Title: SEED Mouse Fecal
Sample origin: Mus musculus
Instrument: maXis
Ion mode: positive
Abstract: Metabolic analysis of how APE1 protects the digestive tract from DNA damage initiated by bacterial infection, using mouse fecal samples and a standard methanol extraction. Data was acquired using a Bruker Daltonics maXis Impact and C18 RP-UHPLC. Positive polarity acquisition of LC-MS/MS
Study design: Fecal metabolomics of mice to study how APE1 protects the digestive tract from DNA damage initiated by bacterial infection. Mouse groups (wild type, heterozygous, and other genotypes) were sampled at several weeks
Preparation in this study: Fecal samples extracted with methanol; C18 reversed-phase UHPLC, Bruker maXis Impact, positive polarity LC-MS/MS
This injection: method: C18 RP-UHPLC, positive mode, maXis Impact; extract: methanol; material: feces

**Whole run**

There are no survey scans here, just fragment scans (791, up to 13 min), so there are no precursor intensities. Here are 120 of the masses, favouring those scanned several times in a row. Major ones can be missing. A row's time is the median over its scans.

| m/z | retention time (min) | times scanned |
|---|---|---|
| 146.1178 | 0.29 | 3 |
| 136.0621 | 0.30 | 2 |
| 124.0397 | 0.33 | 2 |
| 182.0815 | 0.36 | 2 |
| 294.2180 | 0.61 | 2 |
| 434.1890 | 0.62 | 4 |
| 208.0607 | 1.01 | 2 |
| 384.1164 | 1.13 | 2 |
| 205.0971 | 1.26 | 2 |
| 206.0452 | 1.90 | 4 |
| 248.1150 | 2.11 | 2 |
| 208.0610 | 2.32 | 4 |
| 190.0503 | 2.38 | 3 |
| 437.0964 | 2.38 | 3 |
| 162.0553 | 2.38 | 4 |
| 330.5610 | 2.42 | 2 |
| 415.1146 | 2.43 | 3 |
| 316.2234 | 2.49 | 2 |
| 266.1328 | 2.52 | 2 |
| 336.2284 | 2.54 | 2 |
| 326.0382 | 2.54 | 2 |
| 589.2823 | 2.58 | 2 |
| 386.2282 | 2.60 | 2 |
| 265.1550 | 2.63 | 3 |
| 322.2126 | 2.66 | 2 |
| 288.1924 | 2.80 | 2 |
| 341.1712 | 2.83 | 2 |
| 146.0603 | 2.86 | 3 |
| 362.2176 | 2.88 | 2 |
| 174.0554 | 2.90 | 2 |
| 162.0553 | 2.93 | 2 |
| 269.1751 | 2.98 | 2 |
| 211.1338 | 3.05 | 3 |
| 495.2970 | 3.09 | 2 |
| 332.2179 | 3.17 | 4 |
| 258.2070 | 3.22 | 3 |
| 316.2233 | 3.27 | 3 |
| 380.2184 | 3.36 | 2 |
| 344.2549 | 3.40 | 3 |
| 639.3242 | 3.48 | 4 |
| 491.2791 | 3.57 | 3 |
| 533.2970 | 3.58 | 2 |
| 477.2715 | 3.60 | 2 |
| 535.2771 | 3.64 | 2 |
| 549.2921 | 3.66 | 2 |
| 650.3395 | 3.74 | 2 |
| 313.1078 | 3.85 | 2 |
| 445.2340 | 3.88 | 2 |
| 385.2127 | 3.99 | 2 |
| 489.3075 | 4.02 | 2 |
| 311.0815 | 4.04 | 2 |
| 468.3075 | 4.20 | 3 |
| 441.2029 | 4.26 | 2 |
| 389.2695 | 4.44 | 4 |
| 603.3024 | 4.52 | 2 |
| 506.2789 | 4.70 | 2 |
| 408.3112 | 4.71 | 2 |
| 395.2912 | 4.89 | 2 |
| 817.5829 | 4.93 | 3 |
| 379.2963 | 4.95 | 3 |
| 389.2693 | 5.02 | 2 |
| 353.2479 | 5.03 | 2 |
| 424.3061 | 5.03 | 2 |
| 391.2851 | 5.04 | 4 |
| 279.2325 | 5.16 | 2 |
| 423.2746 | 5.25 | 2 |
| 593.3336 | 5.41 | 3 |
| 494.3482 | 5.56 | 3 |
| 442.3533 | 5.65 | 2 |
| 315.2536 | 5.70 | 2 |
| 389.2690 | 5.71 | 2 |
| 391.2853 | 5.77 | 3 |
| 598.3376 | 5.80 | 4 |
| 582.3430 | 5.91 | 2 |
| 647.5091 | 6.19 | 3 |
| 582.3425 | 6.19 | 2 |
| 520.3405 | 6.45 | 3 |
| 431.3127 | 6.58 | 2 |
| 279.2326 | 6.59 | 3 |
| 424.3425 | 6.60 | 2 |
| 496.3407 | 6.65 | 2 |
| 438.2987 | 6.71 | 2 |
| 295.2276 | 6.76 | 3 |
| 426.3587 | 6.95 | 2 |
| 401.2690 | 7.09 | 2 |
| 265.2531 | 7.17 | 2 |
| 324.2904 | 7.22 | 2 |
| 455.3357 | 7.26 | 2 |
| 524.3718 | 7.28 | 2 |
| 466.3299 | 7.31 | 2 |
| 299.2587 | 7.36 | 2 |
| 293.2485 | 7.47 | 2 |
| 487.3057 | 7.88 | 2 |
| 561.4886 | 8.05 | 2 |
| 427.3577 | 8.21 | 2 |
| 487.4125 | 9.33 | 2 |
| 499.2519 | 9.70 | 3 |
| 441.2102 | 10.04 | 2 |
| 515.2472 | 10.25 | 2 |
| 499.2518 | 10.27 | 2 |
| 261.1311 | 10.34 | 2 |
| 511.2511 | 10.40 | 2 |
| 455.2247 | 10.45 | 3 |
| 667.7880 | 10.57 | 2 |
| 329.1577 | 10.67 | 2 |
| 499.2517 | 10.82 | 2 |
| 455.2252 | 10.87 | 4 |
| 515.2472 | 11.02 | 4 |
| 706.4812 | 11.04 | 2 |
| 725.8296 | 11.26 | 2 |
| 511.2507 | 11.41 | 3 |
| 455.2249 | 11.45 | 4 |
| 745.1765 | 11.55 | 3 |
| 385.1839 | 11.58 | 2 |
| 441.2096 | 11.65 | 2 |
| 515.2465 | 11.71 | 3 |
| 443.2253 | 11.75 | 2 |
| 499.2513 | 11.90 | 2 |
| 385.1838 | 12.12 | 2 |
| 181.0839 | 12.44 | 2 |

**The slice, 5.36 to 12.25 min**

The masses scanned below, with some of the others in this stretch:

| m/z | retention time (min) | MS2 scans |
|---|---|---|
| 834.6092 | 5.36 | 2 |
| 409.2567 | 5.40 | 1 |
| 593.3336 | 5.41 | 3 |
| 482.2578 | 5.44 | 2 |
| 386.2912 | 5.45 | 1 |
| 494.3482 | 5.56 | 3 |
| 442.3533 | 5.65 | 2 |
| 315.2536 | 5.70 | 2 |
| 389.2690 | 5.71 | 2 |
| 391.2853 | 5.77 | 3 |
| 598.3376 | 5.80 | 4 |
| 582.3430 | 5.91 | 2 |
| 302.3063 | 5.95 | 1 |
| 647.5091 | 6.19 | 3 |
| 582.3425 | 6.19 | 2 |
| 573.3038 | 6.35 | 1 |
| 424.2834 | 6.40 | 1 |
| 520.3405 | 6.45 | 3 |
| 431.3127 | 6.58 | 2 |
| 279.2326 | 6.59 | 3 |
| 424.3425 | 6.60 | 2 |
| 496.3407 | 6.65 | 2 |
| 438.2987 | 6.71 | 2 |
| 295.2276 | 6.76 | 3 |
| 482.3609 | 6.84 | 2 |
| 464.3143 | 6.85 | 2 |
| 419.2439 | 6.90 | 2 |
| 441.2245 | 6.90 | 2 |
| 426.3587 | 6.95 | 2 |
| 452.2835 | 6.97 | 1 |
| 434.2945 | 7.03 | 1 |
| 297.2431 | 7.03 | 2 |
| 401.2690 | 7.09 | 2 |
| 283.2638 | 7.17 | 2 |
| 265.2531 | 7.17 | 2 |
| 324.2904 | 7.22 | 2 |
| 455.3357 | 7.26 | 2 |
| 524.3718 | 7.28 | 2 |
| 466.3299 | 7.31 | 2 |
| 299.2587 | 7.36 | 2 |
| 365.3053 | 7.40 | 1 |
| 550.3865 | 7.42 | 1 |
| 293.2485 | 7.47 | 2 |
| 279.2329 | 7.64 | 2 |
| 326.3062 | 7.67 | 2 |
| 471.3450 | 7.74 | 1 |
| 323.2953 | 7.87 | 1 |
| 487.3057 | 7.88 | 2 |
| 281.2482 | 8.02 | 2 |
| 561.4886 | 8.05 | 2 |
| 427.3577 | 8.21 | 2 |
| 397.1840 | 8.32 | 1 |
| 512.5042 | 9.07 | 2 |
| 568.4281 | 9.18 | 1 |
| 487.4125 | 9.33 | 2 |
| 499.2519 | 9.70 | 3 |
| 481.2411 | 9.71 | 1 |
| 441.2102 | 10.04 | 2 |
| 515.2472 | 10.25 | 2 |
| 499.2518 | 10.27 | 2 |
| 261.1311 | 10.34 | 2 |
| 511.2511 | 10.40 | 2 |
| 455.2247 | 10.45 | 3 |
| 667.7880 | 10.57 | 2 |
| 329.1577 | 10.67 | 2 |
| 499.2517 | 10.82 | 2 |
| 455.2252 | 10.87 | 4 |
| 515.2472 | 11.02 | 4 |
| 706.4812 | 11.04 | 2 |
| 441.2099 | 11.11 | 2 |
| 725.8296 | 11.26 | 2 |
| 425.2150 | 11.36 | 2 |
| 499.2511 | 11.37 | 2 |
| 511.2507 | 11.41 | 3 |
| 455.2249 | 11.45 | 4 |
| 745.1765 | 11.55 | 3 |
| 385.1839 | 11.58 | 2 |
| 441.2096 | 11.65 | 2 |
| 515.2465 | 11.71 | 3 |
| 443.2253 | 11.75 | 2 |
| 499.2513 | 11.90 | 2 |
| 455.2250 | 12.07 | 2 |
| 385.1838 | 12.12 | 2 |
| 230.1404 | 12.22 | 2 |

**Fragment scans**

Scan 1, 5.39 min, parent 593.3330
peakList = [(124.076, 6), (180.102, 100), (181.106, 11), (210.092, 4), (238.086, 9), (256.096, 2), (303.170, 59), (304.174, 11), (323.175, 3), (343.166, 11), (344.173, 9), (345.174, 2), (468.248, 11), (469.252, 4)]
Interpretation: Tentatively Urobilinogen, CCC1=C(C)C(Cc2[nH]c(Cc3[nH]c(CC4NC(=O)C(C)=C4CC)c(C)c3CCC(=O)O)c(CCC(=O)O)c2C)NC1=O (C33H44N4O6, [M+H]+). Confidence 0.68. Class: Tetrapyrroles and derivatives.
Peak assignments: 343.166 C19H23N2O4+; 303.170 C17H23N2O3+; 238.086 C15H12NO2+; 210.092 C14H12NO+; 180.102 C10H14NO2+; 124.076 C7H10NO+
Possible structures for C33H44N4O6 [M+H]+ (probability): Urobilinogen, CCC1=C(C)C(Cc2[nH]c(Cc3[nH]c(CC4NC(=O)C(C)=C4CC)c(C)c3CCC(=O)O)c(CCC(=O)O)c2C)NC1=O 68%; CCC1=C(C)C(Cc2[nH]c(Cc3[nH]c(CC4NC(=O)C(CC)=C4C)c(C)c3CCC(=O)O)c(CCC(=O)O)c2C)NC1=O 6%; something else 26%

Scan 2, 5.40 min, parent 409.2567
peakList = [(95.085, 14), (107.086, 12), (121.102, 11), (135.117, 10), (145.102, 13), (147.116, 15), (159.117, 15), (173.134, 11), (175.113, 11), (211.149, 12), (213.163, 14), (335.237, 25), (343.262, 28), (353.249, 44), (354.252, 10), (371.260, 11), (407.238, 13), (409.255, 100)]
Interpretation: Low-mass fragments fit 173.134 C13H17+, 159.117 C12H15+, 145.102 C11H13+, 135.117 C10H15+, 121.102 C9H13+, 107.086 C8H11+, 95.085 C7H11+. Formula: undetermined. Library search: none.

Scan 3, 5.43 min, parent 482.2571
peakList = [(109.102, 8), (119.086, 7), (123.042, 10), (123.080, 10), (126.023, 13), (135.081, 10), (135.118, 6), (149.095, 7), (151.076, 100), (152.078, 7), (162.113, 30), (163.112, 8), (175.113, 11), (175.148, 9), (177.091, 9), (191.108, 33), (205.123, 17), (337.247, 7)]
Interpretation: Ion C25H40NO6S+, likely [M+H]+ of C25H39NO6S; structure open. Confidence 0.78.
Peak assignments: 205.123 C13H17O2+; 191.108 C12H15O2+; 177.091 C11H13O2+; 175.148 C13H19+; 175.113 C12H15O+; 163.112 C11H15O+; 162.113 C7H16NO3+; 151.076 C9H11O2+; 135.118 C10H15+; 135.081 C9H11O+; 126.023 C2H8NO3S+; 119.086 C9H11+; 109.102 C8H13+
Possible structures for C25H39NO6S [M+H]+ (probability): CC(=CCCC1(C)CCc2cc(O)c(C)c(C)c2O1)CCCC(C)C(=O)NCCS(=O)(=O)O (in silico) 22%; something else 78%

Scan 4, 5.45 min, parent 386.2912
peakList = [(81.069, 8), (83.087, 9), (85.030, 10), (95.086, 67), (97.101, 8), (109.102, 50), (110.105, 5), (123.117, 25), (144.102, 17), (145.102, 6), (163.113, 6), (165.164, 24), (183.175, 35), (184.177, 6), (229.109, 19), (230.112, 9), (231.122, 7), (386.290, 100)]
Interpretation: Ion C21H40NO5+, likely [M+H]+ of C21H39NO5; structure open. Confidence 0.81.
Peak assignments: 386.290 precursor; 183.175 C12H23O+; 165.164 C12H21+; 145.102 C11H13+; 144.102 C7H14NO2+; 123.117 C9H15+; 109.102 C8H13+; 97.101 C7H13+; 95.086 C7H11+

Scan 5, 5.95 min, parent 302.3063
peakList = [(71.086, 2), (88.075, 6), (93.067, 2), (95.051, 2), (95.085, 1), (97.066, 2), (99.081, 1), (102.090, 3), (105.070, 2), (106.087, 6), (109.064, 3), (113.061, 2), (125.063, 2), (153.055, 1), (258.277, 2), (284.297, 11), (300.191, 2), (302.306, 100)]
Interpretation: Ion formula C18H40NO2+; adduct and structure open.

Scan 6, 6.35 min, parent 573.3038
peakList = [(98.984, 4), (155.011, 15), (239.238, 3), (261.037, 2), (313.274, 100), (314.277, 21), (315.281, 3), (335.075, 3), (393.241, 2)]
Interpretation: Likely the lipid LPI 16:0 (C25H49O12P, [M+H]+). Confidence 0.90.
Peak assignments: 313.274 C19H37O3+; 155.011 C3H8O5P+

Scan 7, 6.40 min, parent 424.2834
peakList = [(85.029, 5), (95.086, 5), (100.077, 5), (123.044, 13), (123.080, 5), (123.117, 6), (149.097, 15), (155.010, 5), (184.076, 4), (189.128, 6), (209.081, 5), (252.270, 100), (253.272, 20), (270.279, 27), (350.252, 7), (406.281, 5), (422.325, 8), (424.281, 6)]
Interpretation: Tentative composition C20H43NO6P+. Confidence 0.56.
Peak assignments: 424.281 precursor; 270.279 C17H36NO+; 252.270 C17H34N+; 189.128 C13H17O+; 149.097 C10H13O+; 123.117 C9H15+; 123.044 C7H7O2+; 95.086 C7H11+; 85.029 C4H5O2+

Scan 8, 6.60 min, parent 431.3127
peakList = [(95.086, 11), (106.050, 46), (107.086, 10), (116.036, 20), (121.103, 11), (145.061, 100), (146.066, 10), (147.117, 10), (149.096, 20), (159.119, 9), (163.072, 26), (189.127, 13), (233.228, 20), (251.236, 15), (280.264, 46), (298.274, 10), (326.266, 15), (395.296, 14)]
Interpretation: [M+H]+ of C22H42N2O6; a weak lead is N-3-hydroxy-13-methyl-hexadecanoyl glycyl-serine, CC(C)CCCCCCCCCCCC(O)CC(=O)NCC(=O)NC(CO)C(=O)O or something close to it. Confidence 0.61. Class: Carboxylic acids and derivatives.
Peak assignments: 280.264 C18H34NO+; 233.228 C17H29+; 189.127 C13H17O+; 163.072 C5H11N2O4+; 149.096 C10H13O+; 147.117 C11H15+; 145.061 C5H9N2O3+; 107.086 C8H11+; 106.050 C3H8NO3+; 95.086 C7H11+

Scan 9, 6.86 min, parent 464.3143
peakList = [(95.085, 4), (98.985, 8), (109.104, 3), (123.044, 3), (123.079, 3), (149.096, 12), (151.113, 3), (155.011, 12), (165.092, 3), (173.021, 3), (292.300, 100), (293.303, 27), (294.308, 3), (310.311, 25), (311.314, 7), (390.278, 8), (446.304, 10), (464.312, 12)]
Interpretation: Ion C23H47NO6P+, likely [M+H]+ of C23H46NO6P; structure open. Confidence 0.96. Class: Glycerophospholipids.
Peak assignments: 464.312 precursor; 446.304 C23H45NO5P+; 390.278 C20H41NO4P+; 310.311 C20H40NO+; 292.300 C20H38N+; 155.011 C3H8O5P+; 149.096 C10H13O+; 98.985 H4O4P+; 95.085 C7H11+
Possible structures for C23H46NO6P [M+H]+ (probability): CCCCCC=CCC=CCCCCCCCCNCCOP(=O)(O)OCC(O)CO (in silico) 14%; something else 86%

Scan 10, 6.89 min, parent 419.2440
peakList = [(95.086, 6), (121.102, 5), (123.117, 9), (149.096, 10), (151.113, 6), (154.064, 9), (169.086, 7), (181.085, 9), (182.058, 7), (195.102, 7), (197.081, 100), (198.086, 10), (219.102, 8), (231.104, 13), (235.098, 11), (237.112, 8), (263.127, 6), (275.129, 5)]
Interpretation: Ion formula C24H35O6+; adduct and structure open. Confidence 0.99. Class: Prenol lipids.
Peak assignments: 275.129 C16H19O4+; 237.112 C13H17O4+; 235.098 C13H15O4+; 219.102 C13H15O3+; 197.081 C10H13O4+; 195.102 C11H15O3+; 169.086 C9H13O3+; 123.117 C9H15+; 121.102 C9H13+; 95.086 C7H11+

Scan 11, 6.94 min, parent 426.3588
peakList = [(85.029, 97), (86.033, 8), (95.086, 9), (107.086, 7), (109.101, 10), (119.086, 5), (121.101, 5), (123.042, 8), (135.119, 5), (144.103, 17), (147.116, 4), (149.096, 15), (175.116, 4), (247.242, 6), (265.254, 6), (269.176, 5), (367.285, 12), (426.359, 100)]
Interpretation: Level 3: CAR 18:1 | C25H47NO4 | [M+H]+.
Peak assignments: 426.359 precursor; 367.285 C22H39O4+; 269.176 C15H25O4+; 265.254 C18H33O+; 247.242 C18H31+; 149.096 C10H13O+; 144.103 C7H14NO2+; 121.101 C9H13+; 119.086 C9H11+; 109.101 C8H13+; 107.086 C8H11+; 95.086 C7H11+; 85.029 C4H5O2+

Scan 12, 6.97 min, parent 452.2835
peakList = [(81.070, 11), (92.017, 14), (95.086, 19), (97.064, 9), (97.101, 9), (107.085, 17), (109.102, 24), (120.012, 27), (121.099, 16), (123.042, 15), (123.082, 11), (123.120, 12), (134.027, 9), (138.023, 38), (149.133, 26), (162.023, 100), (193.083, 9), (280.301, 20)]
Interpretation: Tentatively CC(=O)NC(CS(=O)CC=C(C)CCC=C(C)CCC=C(C)CCC=C(C)C)C(=O)O (C25H41NO4S, [M+H]+). Confidence 0.53.
Peak assignments: 280.301 C19H38N+; 162.023 C5H8NO3S+; 149.133 C11H17+; 138.023 C3H8NO3S+; 134.027 C4H8NO2S+; 120.012 C3H6NO2S+; 109.102 C8H13+; 107.085 C8H11+; 97.101 C7H13+; 97.064 C6H9O+; 95.086 C7H11+; 92.017 C2H6NOS+; 81.070 C6H9+
Possible structures for C25H41NO4S [M+H]+ (probability): CC(=O)NC(CS(=O)CC=C(C)CCC=C(C)CCC=C(C)CCC=C(C)C)C(=O)O 53%; something else 47%

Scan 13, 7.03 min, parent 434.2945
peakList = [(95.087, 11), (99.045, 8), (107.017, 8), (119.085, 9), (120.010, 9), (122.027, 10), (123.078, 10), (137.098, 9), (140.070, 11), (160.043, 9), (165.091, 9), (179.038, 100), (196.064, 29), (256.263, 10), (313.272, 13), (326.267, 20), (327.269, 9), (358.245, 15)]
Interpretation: Ion C22H44NO5S+, likely [M+H]+ of C22H43NO5S; structure open. Confidence 0.88. Class: Carboxylic acids and derivatives.
Peak assignments: 196.064 C6H14NO4S+; 179.038 C6H11O4S+; 165.091 C10H13O2+; 160.043 C6H10NO2S+; 122.027 C3H8NO2S+; 107.017 C3H7O2S+; 99.045 C5H7O2+; 95.087 C7H11+
Possible structures for C22H43NO5S [M+H]+ (probability): CCCCCCCCCCCCCCCC(=O)NC(CSCC(O)CO)C(=O)O 23%; CCCCCCCCCCCCCCCC(=O)NC(CSC(C)C(O)O)C(=O)O 10%; 4-ethylsulfonyl-2-(hexadecanoylamino)butanoic acid, CCCCCCCCCCCCCCCC(=O)NC(CCS(=O)(=O)CC)C(=O)O 7%; something else 60%

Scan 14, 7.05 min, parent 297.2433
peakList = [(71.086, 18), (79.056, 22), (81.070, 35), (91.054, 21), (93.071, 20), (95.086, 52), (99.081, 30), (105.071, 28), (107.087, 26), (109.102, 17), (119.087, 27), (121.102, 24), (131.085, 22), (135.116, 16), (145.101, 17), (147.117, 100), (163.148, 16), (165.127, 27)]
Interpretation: Ion formula C18H33O3+; adduct and structure open. Confidence 1.00.
Peak assignments: 165.127 C11H17O+; 147.117 C11H15+; 145.101 C11H13+; 131.085 C10H11+; 121.102 C9H13+; 119.087 C9H11+; 109.102 C8H13+; 107.087 C8H11+; 105.071 C8H9+; 99.081 C6H11O+; 95.086 C7H11+; 91.054 C7H7+; 81.070 C6H9+; 71.086 C5H11+

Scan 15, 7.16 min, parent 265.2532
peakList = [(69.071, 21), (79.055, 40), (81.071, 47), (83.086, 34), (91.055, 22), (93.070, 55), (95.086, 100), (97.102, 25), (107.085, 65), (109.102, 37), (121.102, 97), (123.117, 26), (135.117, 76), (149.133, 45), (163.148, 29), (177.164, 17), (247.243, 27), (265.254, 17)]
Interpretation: Ion formula C18H33O+; adduct and structure open. Confidence 1.00.
Peak assignments: 265.254 precursor; 247.243 C18H31+; 177.164 C13H21+; 163.148 C12H19+; 149.133 C11H17+; 135.117 C10H15+; 123.117 C9H15+; 121.102 C9H13+; 109.102 C8H13+; 107.085 C8H11+; 97.102 C7H13+; 95.086 C7H11+; 93.070 C7H9+; 91.055 C7H7+; 83.086 C6H11+; 81.071 C6H9+; 79.055 C6H7+; 69.071 C5H9+

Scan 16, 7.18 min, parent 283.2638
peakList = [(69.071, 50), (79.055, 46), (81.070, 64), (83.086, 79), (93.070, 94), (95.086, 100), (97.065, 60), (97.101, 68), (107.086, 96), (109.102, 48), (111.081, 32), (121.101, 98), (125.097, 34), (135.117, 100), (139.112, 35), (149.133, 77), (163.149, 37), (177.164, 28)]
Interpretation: Ion formula C18H35O2+; adduct and structure open. Confidence 1.00. Class: Fatty Acyls.
Peak assignments: 149.133 C11H17+; 139.112 C9H15O+; 135.117 C10H15+; 125.097 C8H13O+; 121.101 C9H13+; 111.081 C7H11O+; 109.102 C8H13+; 107.086 C8H11+; 97.101 C7H13+; 97.065 C6H9O+; 95.086 C7H11+; 93.070 C7H9+; 83.086 C6H11+; 81.070 C6H9+; 79.055 C6H7+; 69.071 C5H9+

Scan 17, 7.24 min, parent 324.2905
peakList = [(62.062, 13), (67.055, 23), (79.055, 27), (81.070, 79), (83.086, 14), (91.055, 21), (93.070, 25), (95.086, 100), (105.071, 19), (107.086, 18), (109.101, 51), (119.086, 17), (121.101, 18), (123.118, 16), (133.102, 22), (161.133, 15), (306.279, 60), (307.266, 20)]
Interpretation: Ion formula C20H38NO2+; adduct and structure open. Confidence 1.00.
Peak assignments: 306.279 C20H36NO+; 161.133 C12H17+; 133.102 C10H13+; 123.118 C9H15+; 121.101 C9H13+; 119.086 C9H11+; 109.101 C8H13+; 107.086 C8H11+; 105.071 C8H9+; 95.086 C7H11+; 93.070 C7H9+; 91.055 C7H7+; 83.086 C6H11+; 81.070 C6H9+; 79.055 C6H7+; 67.055 C5H7+

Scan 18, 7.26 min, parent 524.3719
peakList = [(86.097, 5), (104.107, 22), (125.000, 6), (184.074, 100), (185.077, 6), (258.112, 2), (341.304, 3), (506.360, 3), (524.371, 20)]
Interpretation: Lipid: LPC 18:0 (C26H54NO7P, [M+H]+).
Peak assignments: 524.371 precursor; 184.074 C5H15NO4P+; 125.000 C2H6O4P+; 104.107 C5H14NO+; 86.097 C5H12N+

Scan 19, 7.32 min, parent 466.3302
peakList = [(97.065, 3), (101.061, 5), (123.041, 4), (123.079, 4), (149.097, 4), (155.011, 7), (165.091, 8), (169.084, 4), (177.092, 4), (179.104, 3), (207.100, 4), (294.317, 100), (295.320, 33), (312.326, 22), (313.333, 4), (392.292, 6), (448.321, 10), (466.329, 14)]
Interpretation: Ion C23H49NO6P+, likely [M+H]+ of C23H48NO6P; structure open. Confidence 0.94. Class: Glycerophospholipids.
Peak assignments: 466.329 precursor; 448.321 C23H47NO5P+; 312.326 C20H42NO+; 294.317 C20H40N+; 177.092 C11H13O2+; 165.091 C10H13O2+; 155.011 C3H8O5P+; 149.097 C10H13O+; 101.061 C5H9O2+
Possible structures for C23H48NO6P [M+H]+ (probability): CCCCCCCCC=CCCCCCCCCNCCOP(=O)(O)OCC(O)CO (in silico) 9%; something else 91%

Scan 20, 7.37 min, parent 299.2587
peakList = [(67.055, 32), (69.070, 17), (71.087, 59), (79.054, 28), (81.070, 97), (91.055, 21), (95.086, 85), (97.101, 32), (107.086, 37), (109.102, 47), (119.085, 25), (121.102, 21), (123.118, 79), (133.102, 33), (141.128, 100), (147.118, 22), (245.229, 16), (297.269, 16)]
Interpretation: Ion C18H35O3+, likely [M+H]+ of C18H34O3; structure open. Confidence 0.98. Class: Fatty Acyls.
Peak assignments: 147.118 C11H15+; 141.128 C9H17O+; 133.102 C10H13+; 123.118 C9H15+; 121.102 C9H13+; 119.085 C9H11+; 109.102 C8H13+; 107.086 C8H11+; 97.101 C7H13+; 95.086 C7H11+; 91.055 C7H7+; 81.070 C6H9+; 79.054 C6H7+; 71.087 C5H11+; 69.070 C5H9+; 67.055 C5H7+
Possible structures for C18H34O3 [M+H]+ (probability): 10-Oxooctadecanoic acid, CCCCCCCCC(=O)CCCCCCCCC(=O)O 50%; something else 50%

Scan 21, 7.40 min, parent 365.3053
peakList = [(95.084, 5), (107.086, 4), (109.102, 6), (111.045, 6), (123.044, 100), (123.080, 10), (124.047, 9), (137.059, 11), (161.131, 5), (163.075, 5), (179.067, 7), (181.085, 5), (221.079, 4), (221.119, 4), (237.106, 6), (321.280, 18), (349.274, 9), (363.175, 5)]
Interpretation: Ion C23H41O3+, likely [M+H]+ of C23H40O3; structure open. Confidence 0.77.
Peak assignments: 349.274 C22H37O3+; 321.280 C21H37O2+; 163.075 C10H11O2+; 123.044 C7H7O2+; 111.045 C6H7O2+; 109.102 C8H13+; 107.086 C8H11+

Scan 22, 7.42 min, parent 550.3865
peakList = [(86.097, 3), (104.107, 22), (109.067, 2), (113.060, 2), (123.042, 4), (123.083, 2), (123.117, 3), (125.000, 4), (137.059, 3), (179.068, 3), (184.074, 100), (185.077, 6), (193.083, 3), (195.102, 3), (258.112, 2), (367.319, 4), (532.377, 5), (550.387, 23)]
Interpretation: Level 3: LPC 20:1 | C28H56NO7P | [M+H]+.
Peak assignments: 550.387 precursor; 532.377 C28H55NO6P+; 184.074 C5H15NO4P+; 104.107 C5H14NO+

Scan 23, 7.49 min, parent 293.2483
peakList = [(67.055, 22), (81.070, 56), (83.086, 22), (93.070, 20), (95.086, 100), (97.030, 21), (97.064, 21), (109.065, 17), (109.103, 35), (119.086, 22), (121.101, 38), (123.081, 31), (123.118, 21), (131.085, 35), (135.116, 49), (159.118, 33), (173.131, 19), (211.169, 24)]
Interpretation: Ion formula C19H33O2+; adduct and structure open. Confidence 0.99.
Peak assignments: 159.118 C12H15+; 131.085 C10H11+; 123.118 C9H15+; 121.101 C9H13+; 119.086 C9H11+; 109.065 C7H9O+; 95.086 C7H11+; 93.070 C7H9+; 83.086 C6H11+; 81.070 C6H9+; 67.055 C5H7+

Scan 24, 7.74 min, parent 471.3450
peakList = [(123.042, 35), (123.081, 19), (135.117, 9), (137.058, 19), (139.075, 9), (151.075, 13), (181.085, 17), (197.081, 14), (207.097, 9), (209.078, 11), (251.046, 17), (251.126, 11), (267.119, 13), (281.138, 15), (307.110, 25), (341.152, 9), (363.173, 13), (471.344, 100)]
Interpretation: Low-mass fragments fit 135.117 C10H15+. Formula: undetermined. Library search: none.

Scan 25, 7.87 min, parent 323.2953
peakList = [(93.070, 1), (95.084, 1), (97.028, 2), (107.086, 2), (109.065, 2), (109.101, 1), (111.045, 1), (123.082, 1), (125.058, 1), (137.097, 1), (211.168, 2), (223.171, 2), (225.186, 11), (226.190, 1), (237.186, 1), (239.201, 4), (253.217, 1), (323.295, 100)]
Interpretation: Candidate ion formulas, none certain: C21H39O2+ 0.53. The first would be C21H38O2 as [M+H]+. Under C21H39O2+: fragments: 253.217 C16H29O2+, 239.201 C15H27O2+, 237.186 C15H25O2+, 225.186 C14H25O2+, 137.097 C9H13O+, 111.045 C6H7O2+, 109.101 C8H13+, 109.065 C7H9O+, 107.086 C8H11+, 97.028 C5H5O2+, 93.070 C7H9+. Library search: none.

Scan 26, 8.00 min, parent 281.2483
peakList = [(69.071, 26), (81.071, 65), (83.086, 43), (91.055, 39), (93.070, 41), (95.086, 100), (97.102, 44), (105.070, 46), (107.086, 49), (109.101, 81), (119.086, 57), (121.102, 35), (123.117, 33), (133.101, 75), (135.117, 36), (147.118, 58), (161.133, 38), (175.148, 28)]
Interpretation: Ion formula C18H33O2+; adduct and structure open. Confidence 1.00. Class: Fatty Acyls.
Peak assignments: 147.118 C11H15+; 135.117 C10H15+; 133.101 C10H13+; 123.117 C9H15+; 121.102 C9H13+; 119.086 C9H11+; 109.101 C8H13+; 107.086 C8H11+; 105.070 C8H9+; 97.102 C7H13+; 95.086 C7H11+; 93.070 C7H9+; 91.055 C7H7+; 83.086 C6H11+; 81.071 C6H9+

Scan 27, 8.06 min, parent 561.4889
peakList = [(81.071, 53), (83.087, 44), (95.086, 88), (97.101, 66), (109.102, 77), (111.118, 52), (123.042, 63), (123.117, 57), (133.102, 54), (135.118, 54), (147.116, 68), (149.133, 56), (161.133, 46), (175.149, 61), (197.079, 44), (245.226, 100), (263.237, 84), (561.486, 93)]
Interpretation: Ion formula C36H65O4+; adduct and structure open. Confidence 1.00. Class: Fatty Acyls.
Peak assignments: 561.486 precursor; 263.237 C18H31O+; 245.226 C18H29+; 175.149 C13H19+; 161.133 C12H17+; 149.133 C11H17+; 135.118 C10H15+; 133.102 C10H13+; 123.117 C9H15+; 111.118 C8H15+; 109.102 C8H13+; 97.101 C7H13+; 95.086 C7H11+; 83.087 C6H11+; 81.071 C6H9+

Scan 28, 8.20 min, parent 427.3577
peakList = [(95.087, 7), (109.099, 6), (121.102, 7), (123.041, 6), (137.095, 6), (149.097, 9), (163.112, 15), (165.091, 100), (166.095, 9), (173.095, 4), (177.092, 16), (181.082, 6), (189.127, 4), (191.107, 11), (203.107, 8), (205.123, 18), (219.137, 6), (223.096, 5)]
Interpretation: Ion formula C29H47O2+; adduct and structure open. Confidence 0.94. Class: Prenol lipids.
Peak assignments: 205.123 C13H17O2+; 203.107 C13H15O2+; 191.107 C12H15O2+; 177.092 C11H13O2+; 165.091 C10H13O2+; 163.112 C11H15O+; 149.097 C10H13O+; 121.102 C9H13+
Possible structures for C29H46O2 [M+H]+ (probability): CC(C)=CCCC(C)=CCCC(C)CCCC1(C)CCc2c(C)c(O)c(C)c(C)c2O1 48%; something else 52%

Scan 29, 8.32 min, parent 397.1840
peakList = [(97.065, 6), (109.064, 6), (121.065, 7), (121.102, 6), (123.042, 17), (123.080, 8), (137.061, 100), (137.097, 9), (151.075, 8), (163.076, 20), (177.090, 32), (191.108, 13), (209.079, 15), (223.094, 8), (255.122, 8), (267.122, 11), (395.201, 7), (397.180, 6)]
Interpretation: Low-mass fragments fit 137.097 C9H13O+, 137.061 C8H9O2+, 121.102 C9H13+, 121.065 C8H9O+. Formula: undetermined. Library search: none.

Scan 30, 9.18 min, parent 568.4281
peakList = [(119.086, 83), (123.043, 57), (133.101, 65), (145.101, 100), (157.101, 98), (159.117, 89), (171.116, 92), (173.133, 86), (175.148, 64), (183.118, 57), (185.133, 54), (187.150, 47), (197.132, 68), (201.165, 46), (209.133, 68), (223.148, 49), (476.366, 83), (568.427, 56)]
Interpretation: Low-mass fragments fit 173.133 C13H17+, 159.117 C12H15+, 157.101 C12H13+, 119.086 C9H11+. Formula: undetermined. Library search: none.

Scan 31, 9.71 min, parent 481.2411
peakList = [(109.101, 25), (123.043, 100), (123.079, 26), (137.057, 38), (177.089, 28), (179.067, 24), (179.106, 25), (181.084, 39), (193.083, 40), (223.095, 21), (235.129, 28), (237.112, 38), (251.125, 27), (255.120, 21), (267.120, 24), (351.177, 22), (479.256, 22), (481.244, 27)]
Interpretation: Low-mass fragments fit 109.101 C8H13+. Formula: undetermined. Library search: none.

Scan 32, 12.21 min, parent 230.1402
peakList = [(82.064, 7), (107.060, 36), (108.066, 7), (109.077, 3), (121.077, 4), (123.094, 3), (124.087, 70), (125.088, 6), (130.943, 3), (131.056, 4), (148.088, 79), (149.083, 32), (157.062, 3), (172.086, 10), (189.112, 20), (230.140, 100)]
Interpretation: Ion formula C12H16N5+; adduct and structure open. Confidence 1.00. Class: Diazines.
Peak assignments: 230.140 precursor; 149.083 C7H9N4+; 148.088 C8H10N3+; 124.087 C6H10N3+; 121.077 C7H9N2+; 109.077 C6H9N2+; 107.060 C6H7N2+

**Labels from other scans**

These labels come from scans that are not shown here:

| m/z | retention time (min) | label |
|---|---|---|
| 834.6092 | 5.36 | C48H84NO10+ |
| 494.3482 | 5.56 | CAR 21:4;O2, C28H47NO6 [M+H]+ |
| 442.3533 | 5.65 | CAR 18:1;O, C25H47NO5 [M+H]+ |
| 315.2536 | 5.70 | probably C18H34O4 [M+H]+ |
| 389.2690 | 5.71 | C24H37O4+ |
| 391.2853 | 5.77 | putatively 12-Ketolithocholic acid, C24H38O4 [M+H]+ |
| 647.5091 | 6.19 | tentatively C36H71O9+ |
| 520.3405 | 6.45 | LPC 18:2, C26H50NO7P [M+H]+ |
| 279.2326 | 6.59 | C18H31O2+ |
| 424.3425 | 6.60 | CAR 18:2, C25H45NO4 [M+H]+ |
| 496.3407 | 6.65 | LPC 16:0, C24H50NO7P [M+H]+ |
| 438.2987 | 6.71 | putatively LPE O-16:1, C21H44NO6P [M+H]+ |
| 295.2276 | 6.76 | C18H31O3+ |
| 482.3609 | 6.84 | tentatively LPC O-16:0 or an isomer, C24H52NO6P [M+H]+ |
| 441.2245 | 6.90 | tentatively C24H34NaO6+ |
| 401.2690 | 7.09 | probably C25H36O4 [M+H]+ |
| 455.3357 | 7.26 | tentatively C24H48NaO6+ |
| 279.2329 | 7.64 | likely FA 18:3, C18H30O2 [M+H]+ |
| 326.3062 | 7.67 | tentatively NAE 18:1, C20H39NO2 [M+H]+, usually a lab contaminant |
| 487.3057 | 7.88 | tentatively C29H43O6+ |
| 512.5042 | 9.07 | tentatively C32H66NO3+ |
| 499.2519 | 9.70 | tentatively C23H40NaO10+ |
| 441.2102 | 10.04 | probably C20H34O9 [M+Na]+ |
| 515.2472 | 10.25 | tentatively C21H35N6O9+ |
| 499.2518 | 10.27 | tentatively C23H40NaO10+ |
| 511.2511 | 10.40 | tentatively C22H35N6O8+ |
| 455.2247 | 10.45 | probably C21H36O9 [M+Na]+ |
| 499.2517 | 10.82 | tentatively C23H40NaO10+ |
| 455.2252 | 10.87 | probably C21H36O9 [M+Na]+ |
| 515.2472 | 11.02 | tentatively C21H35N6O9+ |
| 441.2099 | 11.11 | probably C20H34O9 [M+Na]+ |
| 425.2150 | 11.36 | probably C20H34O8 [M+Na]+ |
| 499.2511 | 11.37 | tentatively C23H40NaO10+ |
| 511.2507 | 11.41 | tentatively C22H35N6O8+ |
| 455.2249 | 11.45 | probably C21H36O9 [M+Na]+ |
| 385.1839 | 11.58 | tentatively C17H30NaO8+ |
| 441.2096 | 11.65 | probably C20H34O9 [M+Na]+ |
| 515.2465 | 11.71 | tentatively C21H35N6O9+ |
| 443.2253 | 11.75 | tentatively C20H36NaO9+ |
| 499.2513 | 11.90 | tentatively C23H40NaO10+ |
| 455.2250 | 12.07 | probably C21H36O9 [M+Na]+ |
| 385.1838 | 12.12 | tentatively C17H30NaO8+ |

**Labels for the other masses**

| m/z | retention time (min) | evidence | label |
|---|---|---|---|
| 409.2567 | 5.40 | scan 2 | unlabelled |
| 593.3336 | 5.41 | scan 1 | tentatively Urobilinogen, C33H44N4O6 [M+H]+ |
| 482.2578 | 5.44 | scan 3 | probably C25H39NO6S [M+H]+ |
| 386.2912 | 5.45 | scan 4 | probably C21H39NO5 [M+H]+ |
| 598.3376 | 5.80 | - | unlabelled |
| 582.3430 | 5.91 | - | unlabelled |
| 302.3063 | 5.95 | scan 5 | probably C18H40NO2+ |
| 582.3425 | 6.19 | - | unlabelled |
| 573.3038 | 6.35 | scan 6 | likely LPI 16:0, C25H49O12P [M+H]+ |
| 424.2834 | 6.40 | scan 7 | tentatively C20H43NO6P+ |
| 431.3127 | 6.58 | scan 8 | tentatively N-3-hydroxy-13-methyl-hexadecanoyl glycyl-serine or an isomer, C22H42N2O6 [M+H]+ |
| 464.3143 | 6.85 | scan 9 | probably C23H46NO6P [M+H]+ |
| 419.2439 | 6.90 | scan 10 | C24H35O6+ |
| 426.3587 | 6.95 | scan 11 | CAR 18:1, C25H47NO4 [M+H]+ |
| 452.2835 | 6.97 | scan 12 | tentatively CC(=O)NC(CS(=O)CC=C(C)CCC=C(C)CCC=C(C)CCC=C(C)C)C(=O)O, C25H41NO4S [M+H]+ |
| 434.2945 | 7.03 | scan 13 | probably C22H43NO5S [M+H]+ |
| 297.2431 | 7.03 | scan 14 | C18H33O3+ |
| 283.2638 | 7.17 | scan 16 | C18H35O2+ |
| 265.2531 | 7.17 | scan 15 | C18H33O+ |
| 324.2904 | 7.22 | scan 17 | C20H38NO2+ |
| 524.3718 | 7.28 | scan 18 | LPC 18:0, C26H54NO7P [M+H]+ |
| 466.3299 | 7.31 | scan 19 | probably C23H48NO6P [M+H]+ |
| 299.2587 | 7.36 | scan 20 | probably C18H34O3 [M+H]+ |
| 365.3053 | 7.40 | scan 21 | probably C23H40O3 [M+H]+ |
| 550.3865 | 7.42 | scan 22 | LPC 20:1, C28H56NO7P [M+H]+ |
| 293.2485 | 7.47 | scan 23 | C19H33O2+ |
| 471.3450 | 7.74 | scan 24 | unlabelled |
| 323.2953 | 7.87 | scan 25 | unlabelled |
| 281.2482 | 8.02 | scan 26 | C18H33O2+ |
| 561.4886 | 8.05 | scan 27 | C36H65O4+ |
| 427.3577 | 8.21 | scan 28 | C29H47O2+ |
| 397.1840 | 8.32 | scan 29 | unlabelled |
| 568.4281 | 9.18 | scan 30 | unlabelled |
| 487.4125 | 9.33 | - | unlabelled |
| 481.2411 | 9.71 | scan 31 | unlabelled |
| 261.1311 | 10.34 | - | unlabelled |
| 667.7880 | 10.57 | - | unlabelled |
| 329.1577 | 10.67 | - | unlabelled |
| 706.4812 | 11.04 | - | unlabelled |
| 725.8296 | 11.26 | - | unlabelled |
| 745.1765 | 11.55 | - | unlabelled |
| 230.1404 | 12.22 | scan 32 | C12H16N5+ |